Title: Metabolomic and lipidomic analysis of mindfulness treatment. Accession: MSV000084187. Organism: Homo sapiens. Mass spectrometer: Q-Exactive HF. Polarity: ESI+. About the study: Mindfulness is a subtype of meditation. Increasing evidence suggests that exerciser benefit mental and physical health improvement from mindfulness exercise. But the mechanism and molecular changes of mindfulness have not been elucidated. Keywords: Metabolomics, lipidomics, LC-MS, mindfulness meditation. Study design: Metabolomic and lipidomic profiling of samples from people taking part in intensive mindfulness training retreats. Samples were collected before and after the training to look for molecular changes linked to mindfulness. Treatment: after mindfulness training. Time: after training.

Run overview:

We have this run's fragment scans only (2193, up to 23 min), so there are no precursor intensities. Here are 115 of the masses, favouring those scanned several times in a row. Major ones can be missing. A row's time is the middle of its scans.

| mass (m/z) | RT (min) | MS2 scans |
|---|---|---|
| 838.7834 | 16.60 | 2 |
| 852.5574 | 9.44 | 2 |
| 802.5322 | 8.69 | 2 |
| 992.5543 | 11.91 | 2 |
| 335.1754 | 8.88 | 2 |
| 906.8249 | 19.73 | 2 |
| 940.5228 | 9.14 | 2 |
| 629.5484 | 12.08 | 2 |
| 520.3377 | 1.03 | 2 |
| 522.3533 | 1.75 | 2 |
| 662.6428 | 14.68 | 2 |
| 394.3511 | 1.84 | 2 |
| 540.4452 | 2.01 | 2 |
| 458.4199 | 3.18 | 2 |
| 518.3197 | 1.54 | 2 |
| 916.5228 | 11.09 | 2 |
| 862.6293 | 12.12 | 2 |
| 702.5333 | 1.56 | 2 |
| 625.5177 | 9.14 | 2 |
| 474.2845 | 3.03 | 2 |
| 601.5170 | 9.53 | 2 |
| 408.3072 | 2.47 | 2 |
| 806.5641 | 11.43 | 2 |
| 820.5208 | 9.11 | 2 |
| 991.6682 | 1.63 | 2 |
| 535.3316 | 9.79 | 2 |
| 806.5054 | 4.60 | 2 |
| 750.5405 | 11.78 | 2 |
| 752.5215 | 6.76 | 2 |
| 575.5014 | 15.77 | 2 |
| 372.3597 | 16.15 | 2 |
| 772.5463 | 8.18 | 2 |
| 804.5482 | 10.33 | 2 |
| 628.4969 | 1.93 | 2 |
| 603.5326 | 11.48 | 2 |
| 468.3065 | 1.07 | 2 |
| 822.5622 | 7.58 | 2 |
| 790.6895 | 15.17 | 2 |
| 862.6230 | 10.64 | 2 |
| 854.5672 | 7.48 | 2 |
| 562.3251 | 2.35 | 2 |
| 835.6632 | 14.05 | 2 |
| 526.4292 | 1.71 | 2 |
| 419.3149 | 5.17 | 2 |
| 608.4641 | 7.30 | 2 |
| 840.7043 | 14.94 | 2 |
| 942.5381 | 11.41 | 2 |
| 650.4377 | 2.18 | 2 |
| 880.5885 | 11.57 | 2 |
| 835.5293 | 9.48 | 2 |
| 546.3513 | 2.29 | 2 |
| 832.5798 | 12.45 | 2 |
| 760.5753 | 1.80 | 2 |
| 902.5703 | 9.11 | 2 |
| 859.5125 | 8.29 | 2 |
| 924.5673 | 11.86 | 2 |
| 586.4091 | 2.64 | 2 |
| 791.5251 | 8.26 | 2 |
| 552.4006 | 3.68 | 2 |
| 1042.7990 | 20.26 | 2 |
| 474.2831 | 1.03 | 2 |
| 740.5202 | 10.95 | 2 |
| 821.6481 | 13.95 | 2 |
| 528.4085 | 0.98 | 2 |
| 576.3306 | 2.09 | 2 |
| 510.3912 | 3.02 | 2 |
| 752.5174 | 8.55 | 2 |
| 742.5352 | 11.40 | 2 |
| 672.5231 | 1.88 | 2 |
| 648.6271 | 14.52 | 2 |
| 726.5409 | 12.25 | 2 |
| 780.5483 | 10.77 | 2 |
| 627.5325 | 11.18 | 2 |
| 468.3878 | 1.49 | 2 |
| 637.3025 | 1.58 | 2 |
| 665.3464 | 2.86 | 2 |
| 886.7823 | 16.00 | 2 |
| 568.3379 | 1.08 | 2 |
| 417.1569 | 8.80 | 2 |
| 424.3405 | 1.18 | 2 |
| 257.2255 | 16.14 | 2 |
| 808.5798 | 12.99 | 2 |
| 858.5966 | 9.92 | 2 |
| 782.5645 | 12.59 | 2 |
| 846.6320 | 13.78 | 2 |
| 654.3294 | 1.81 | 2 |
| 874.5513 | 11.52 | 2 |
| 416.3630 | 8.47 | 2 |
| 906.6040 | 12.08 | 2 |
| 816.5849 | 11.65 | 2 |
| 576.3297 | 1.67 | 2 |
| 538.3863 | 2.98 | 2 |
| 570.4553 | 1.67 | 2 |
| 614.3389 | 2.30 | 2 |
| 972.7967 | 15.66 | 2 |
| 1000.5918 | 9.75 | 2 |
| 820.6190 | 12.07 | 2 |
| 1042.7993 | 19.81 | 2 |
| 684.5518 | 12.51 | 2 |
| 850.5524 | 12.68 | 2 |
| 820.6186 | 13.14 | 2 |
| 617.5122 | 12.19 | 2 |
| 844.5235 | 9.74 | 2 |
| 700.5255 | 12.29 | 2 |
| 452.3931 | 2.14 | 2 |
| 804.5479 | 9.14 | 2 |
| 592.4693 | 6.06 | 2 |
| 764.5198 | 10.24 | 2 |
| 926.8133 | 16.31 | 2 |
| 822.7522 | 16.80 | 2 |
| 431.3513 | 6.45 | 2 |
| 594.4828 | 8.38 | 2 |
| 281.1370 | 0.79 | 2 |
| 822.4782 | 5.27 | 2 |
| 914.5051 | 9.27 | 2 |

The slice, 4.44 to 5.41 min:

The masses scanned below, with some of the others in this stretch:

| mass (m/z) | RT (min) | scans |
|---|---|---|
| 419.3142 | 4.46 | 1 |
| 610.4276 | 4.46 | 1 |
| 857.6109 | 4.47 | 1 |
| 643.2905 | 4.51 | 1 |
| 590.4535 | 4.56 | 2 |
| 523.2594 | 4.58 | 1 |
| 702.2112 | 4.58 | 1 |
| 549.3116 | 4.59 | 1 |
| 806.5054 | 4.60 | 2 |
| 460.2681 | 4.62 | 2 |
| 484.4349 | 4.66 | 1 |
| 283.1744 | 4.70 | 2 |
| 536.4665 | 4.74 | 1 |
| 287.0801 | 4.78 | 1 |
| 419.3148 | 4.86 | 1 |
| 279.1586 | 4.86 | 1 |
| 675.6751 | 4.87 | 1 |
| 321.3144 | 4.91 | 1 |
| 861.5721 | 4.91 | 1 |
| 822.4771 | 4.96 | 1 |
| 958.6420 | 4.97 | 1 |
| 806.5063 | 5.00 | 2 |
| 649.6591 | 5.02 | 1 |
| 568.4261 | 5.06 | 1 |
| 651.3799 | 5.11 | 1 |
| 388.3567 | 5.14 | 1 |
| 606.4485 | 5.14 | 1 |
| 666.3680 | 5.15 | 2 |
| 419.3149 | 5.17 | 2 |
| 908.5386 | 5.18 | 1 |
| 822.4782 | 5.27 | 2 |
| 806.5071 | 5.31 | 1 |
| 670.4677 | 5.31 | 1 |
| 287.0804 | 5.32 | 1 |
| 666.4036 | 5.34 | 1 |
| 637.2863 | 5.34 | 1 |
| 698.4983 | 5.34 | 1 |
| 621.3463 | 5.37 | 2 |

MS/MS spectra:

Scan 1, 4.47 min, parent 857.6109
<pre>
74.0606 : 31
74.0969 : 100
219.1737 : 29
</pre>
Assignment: By mass alone: 74.0969 C4H12N+, 74.0606 C3H8NO+. No formula scored well. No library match.

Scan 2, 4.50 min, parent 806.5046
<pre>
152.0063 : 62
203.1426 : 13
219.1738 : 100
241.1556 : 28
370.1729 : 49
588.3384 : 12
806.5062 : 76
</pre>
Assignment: [M+Na]+ of C48H69N3O6; best candidate, uncertain: Irganox 3114, CC(C)(C)c1cc(Cn2c(=O)n(Cc3cc(C(C)(C)C)c(O)c(C(C)(C)C)c3)c(=O)n(Cc3cc(C(C)(C)C)c(O)c(C(C)(C)C)c3)c2=O)cc(C(C)(C)C)c1O. Class: Benzene and substituted derivatives.
Peaks: m/z 152.0063 C3H3N3NaO3+; m/z 203.1426 C14H19O+; m/z 219.1738 C15H23O+; m/z 370.1729 C18H25N3NaO4+; m/z 806.5062 C48H69N3NaO6+ (precursor)
Candidates for C48H69N3O6 [M+Na]+, with the chance of each: Irganox 3114, CC(C)(C)c1cc(Cn2c(=O)n(Cc3cc(C(C)(C)C)c(O)c(C(C)(C)C)c3)c(=O)n(Cc3cc(C(C)(C)C)c(O)c(C(C)(C)C)c3)c2=O)cc(C(C)(C)C)c1O (69%); not listed (31%)

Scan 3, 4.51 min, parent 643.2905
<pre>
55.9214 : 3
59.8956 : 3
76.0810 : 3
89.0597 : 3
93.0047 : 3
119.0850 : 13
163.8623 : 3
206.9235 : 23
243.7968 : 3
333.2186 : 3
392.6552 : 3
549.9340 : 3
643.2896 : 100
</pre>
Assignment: [M+Na]+ of C33H50O7P2; best candidate, uncertain: CC(C)(C)c1ccc(OP2OCC3(CO2)COP(=O)(Oc2ccc(C(C)(C)C)cc2C(C)(C)C)OC3)c(C(C)(C)C)c1. Another ion of the same compound would help confirm this.
Peaks: m/z 119.0850 C9H11+; m/z 206.9235 C4HO6P2+; m/z 643.2896 C33H50NaO7P2+ (precursor)

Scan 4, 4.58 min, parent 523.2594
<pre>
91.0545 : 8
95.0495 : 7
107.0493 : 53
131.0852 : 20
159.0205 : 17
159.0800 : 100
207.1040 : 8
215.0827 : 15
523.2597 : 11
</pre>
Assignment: By mass alone: 131.0852 C10H11+, 107.0493 C7H7O+, 95.0495 C6H7O+, 91.0545 C7H7+. No formula scored well. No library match.

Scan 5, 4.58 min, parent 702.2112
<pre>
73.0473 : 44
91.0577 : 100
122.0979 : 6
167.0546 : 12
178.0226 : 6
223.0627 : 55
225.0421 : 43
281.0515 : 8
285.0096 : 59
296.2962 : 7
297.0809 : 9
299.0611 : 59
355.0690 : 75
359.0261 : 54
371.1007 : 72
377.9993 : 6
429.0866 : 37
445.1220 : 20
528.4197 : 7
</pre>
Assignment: Reads as siloxane background ion.

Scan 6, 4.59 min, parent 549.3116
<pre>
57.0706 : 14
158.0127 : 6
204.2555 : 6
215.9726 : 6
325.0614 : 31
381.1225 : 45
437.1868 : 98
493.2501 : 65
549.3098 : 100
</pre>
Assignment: Losses from the precursor: C4H8 to 493.2501. By mass alone: 57.0706 C4H9+. No formula scored well. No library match.

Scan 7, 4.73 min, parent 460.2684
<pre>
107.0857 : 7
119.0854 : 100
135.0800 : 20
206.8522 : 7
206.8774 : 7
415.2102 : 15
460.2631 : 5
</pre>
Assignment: Formula candidates: C26H38NO6+ 0.74. If C26H38NO6+: fragment formulas: 415.2102 C24H31O6+, 135.0800 C9H11O+, 119.0854 C9H11+, 107.0857 C8H11+. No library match.

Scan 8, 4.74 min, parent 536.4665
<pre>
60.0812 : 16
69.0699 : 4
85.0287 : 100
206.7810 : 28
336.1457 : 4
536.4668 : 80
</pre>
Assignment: Ion formula probably C33H62NO4+. This scan alone may not settle the call.
Peaks: m/z 60.0812 C3H10N+; m/z 69.0699 C5H9+; m/z 85.0287 C4H5O2+; m/z 536.4668 C33H62NO4+ (precursor)

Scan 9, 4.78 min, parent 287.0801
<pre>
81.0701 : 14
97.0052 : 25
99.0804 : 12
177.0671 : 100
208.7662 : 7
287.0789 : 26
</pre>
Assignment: [M+H]+ of C9H20O6P2; a weak lead is CCC1(COP(C)(=O)OC)COP(C)(=O)OC1 or something close to it. Class: Organooxygen compounds.
Peaks: m/z 81.0701 C6H9+; m/z 97.0052 CH6O3P+; m/z 99.0804 C6H11O+; m/z 177.0671 C7H14O3P+; m/z 287.0789 C9H21O6P2+ (precursor)
Candidates for C9H20O6P2 [M+H]+, with the chance of each: CCC1(COP(C)(=O)OC)COP(C)(=O)OC1 (47%); not listed (53%)

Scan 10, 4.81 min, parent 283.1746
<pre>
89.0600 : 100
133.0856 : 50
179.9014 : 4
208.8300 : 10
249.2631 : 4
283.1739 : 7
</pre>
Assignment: [M+H]+ of C12H26O7; best candidate, uncertain: Hexaethylene glycol, OCCOCCOCCOCCOCCOCCO.
Peaks: m/z 89.0600 C4H9O2+; m/z 133.0856 C6H13O3+; m/z 283.1739 C12H27O7+ (precursor)
Candidates for C12H26O7 [M+H]+, with the chance of each: Hexaethylene glycol, OCCOCCOCCOCCOCCOCCO (62%); not listed (38%)

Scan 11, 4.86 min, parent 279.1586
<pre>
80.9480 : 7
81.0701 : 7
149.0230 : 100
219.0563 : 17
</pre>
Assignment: Ion C16H23O4+, likely [M+H]+ of C16H22O4; structure open. Class: Benzene and substituted derivatives.
Peaks: m/z 81.0701 C6H9+; m/z 149.0230 C8H5O3+

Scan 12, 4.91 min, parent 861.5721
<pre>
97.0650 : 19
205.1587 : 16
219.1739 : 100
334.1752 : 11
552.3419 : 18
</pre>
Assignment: Ion formula probably C46H83N2NaO9P+. Another ion of the same compound would help confirm this.
Peaks: m/z 97.0650 C6H9O+; m/z 205.1587 C14H21O+; m/z 219.1739 C15H23O+; m/z 334.1752 C13H30NNaO5P+; m/z 552.3419 C28H52NNaO6P+

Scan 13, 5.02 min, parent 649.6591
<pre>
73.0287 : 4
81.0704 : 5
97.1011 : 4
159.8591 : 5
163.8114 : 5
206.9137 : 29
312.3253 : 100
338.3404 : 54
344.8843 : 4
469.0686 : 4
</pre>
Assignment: Ion formula probably C42H85N2O2+.
Peaks: m/z 73.0287 C3H5O2+; m/z 81.0704 C6H9+; m/z 97.1011 C7H13+; m/z 312.3253 C20H42NO+

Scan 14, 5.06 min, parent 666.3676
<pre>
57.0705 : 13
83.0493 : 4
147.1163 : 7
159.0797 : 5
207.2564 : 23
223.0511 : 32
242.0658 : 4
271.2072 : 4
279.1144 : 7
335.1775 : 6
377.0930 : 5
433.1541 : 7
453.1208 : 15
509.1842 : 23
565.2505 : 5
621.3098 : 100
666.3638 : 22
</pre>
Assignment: By mass alone: 147.1163 C11H15+, 57.0705 C4H9+. No formula scored well. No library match.

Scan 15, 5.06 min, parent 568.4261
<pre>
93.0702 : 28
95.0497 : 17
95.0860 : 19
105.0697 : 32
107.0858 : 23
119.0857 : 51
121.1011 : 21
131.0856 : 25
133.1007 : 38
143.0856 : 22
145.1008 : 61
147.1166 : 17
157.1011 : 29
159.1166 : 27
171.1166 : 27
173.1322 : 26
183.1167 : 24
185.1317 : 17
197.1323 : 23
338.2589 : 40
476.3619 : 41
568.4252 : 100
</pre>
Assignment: By mass alone: 173.1322 C13H17+, 171.1166 C13H15+, 159.1166 C12H15+, 157.1011 C12H13+, 147.1166 C11H15+, 145.1008 C11H13+, 143.0856 C11H11+, 133.1007 C10H13+, 131.0856 C10H11+, 121.1011 C9H13+, 119.0857 C9H11+, 107.0858 C8H11+, 105.0697 C8H9+, 95.0860 C7H11+, 95.0497 C6H7O+, 93.0702 C7H9+. No formula scored well. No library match.

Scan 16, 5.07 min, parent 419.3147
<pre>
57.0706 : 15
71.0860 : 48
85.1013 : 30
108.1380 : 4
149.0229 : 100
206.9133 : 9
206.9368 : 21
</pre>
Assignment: Formula candidates: C26H43O4+ 0.71. Top candidate: [M+H]+ of C26H42O4. If C26H43O4+: peaks explained: 149.0229 C8H5O3+, 85.1013 C6H13+, 71.0860 C5H11+, 57.0706 C4H9+. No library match.

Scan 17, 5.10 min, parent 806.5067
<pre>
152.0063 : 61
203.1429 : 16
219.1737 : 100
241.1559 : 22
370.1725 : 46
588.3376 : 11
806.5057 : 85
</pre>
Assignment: [M+Na]+ of C48H69N3O6; best candidate, uncertain: Irganox 3114, CC(C)(C)c1cc(Cn2c(=O)n(Cc3cc(C(C)(C)C)c(O)c(C(C)(C)C)c3)c(=O)n(Cc3cc(C(C)(C)C)c(O)c(C(C)(C)C)c3)c2=O)cc(C(C)(C)C)c1O. Class: Benzene and substituted derivatives.
Peaks: m/z 152.0063 C3H3N3NaO3+; m/z 203.1429 C14H19O+; m/z 219.1737 C15H23O+; m/z 806.5057 C48H69N3NaO6+ (precursor)
Candidates for C48H69N3O6 [M+Na]+, with the chance of each: Irganox 3114, CC(C)(C)c1cc(Cn2c(=O)n(Cc3cc(C(C)(C)C)c(O)c(C(C)(C)C)c3)c(=O)n(Cc3cc(C(C)(C)C)c(O)c(C(C)(C)C)c3)c2=O)cc(C(C)(C)C)c1O (69%); not listed (31%)

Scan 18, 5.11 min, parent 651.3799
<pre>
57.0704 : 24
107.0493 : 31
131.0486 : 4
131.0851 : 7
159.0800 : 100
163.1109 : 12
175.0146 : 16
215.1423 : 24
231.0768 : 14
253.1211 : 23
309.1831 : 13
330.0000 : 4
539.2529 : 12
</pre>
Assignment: By mass alone: 131.0851 C10H11+, 107.0493 C7H7O+, 57.0704 C4H9+. No formula scored well. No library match.

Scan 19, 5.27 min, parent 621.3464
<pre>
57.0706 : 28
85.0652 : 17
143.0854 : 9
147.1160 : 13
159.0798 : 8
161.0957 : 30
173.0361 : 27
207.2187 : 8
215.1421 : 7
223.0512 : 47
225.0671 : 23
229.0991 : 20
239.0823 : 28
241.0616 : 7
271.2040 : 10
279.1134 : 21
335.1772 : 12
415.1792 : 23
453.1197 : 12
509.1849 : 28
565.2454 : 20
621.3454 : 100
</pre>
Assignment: By mass alone: 143.0854 C11H11+, 85.0652 C5H9O+, 57.0706 C4H9+. No formula scored well. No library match.

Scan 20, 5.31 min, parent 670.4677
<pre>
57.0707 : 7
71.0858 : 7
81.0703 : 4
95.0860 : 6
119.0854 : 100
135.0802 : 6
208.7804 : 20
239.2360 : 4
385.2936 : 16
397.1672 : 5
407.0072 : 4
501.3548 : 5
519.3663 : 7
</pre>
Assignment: Ion C40H64NO7+, likely [M+NH4]+ of C40H60O7; structure open.
Peaks: m/z 57.0707 C4H9+; m/z 71.0858 C5H11+; m/z 81.0703 C6H9+; m/z 95.0860 C7H11+; m/z 119.0854 C9H11+; m/z 135.0802 C9H11O+; m/z 385.2936 C22H41O5+; m/z 519.3663 C31H51O6+

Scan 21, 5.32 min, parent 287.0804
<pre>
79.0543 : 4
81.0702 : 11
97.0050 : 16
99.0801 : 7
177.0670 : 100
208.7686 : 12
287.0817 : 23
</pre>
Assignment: [M+H]+ of C9H20O6P2; a weak lead is CCC1(COP(C)(=O)OC)COP(C)(=O)OC1 or something close to it. Class: Organooxygen compounds.
Peaks: m/z 79.0543 C6H7+; m/z 81.0702 C6H9+; m/z 97.0050 CH6O3P+; m/z 99.0801 C6H11O+; m/z 177.0670 C7H14O3P+; m/z 287.0817 C9H21O6P2+ (precursor)
Candidates for C9H20O6P2 [M+H]+, with the chance of each: CCC1(COP(C)(=O)OC)COP(C)(=O)OC1 (48%); not listed (52%)

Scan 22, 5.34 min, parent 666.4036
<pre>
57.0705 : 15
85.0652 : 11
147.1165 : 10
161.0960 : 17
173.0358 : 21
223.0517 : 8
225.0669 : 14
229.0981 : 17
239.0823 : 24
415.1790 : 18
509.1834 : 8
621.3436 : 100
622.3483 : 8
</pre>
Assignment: By mass alone: 147.1165 C11H15+, 85.0652 C5H9O+, 57.0705 C4H9+. No formula scored well. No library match.

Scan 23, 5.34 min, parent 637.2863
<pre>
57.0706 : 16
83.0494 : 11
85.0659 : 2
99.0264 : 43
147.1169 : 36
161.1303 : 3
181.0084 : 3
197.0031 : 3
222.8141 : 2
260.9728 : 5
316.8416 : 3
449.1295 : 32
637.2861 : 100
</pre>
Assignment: By mass alone: 147.1169 C11H15+, 83.0494 C5H7O+, 57.0706 C4H9+. No formula scored well. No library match.

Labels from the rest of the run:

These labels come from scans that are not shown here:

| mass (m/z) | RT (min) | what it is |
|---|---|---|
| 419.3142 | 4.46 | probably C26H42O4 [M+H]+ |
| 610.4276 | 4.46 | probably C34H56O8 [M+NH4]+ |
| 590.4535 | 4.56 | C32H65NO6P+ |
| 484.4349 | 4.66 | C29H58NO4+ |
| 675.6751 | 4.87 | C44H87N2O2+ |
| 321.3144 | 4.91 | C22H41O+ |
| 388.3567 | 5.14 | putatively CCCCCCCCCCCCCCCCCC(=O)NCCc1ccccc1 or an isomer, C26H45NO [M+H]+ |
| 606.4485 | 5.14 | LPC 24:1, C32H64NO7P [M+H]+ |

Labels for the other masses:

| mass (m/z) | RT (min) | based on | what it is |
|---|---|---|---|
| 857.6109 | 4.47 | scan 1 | not assigned |
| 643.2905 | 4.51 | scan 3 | tentatively CC(C)(C)c1ccc(OP2OCC3(CO2)COP(=O)(Oc2ccc(C(C)(C)C)cc2C(C)(C)C)OC3)c(C(C)(C)C)c1, C33H50O7P2 [M+Na]+, usually a lab contaminant |
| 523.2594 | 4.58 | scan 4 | not assigned |
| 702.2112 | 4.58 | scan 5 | probably a siloxane background ion |
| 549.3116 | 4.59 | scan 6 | not assigned |
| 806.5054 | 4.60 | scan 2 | tentatively Irganox 3114, C48H69N3O6 [M+Na]+, usually a lab contaminant |
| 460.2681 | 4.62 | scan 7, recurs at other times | not assigned (perhaps background, or a peak's tail) |
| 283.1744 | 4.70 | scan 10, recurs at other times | tentatively Hexaethylene glycol, C12H26O7 [M+H]+, usually a lab contaminant (perhaps background, or a peak's tail) |
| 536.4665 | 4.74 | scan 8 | tentatively C33H62NO4+ |
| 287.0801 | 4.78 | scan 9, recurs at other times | tentatively CCC1(COP(C)(=O)OC)COP(C)(=O)OC1 or an isomer, C9H20O6P2 [M+H]+, usually a lab contaminant (perhaps background, or a peak's tail) |
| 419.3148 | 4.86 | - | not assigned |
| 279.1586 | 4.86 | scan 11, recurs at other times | probably C16H22O4 [M+H]+ (perhaps background, or a peak's tail) |
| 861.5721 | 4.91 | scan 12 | tentatively C46H83N2NaO9P+ |
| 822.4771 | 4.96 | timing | probably [M+K]+ of the molecule that gives 806.5063 (tentatively Irganox 3114), usually a lab contaminant |
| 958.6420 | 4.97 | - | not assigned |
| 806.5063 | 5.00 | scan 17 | tentatively Irganox 3114, C48H69N3O6 [M+Na]+, usually a lab contaminant |
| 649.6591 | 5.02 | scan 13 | tentatively C42H85N2O2+ |
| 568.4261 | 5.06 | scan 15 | not assigned |
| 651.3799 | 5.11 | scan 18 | not assigned |
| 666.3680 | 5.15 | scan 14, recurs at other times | not assigned (perhaps background, or a peak's tail) |
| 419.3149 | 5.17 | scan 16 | not assigned |
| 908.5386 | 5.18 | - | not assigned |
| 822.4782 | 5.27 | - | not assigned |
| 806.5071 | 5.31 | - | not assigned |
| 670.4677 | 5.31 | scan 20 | probably C40H60O7 [M+NH4]+ |
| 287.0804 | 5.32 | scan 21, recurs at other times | tentatively CCC1(COP(C)(=O)OC)COP(C)(=O)OC1 or an isomer, C9H20O6P2 [M+H]+, usually a lab contaminant (perhaps background, or a peak's tail) |
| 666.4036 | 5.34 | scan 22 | not assigned |
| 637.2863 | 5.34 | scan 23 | not assigned |
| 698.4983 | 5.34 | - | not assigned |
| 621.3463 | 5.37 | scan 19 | not assigned |

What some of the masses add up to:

- At 5.00 min, 2 masses probably come from one molecule, tentatively Irganox 3114 (C48H69N3O6), usually a lab contaminant: 806.5063 [M+Na]+ and 822.4771 [M+K]+.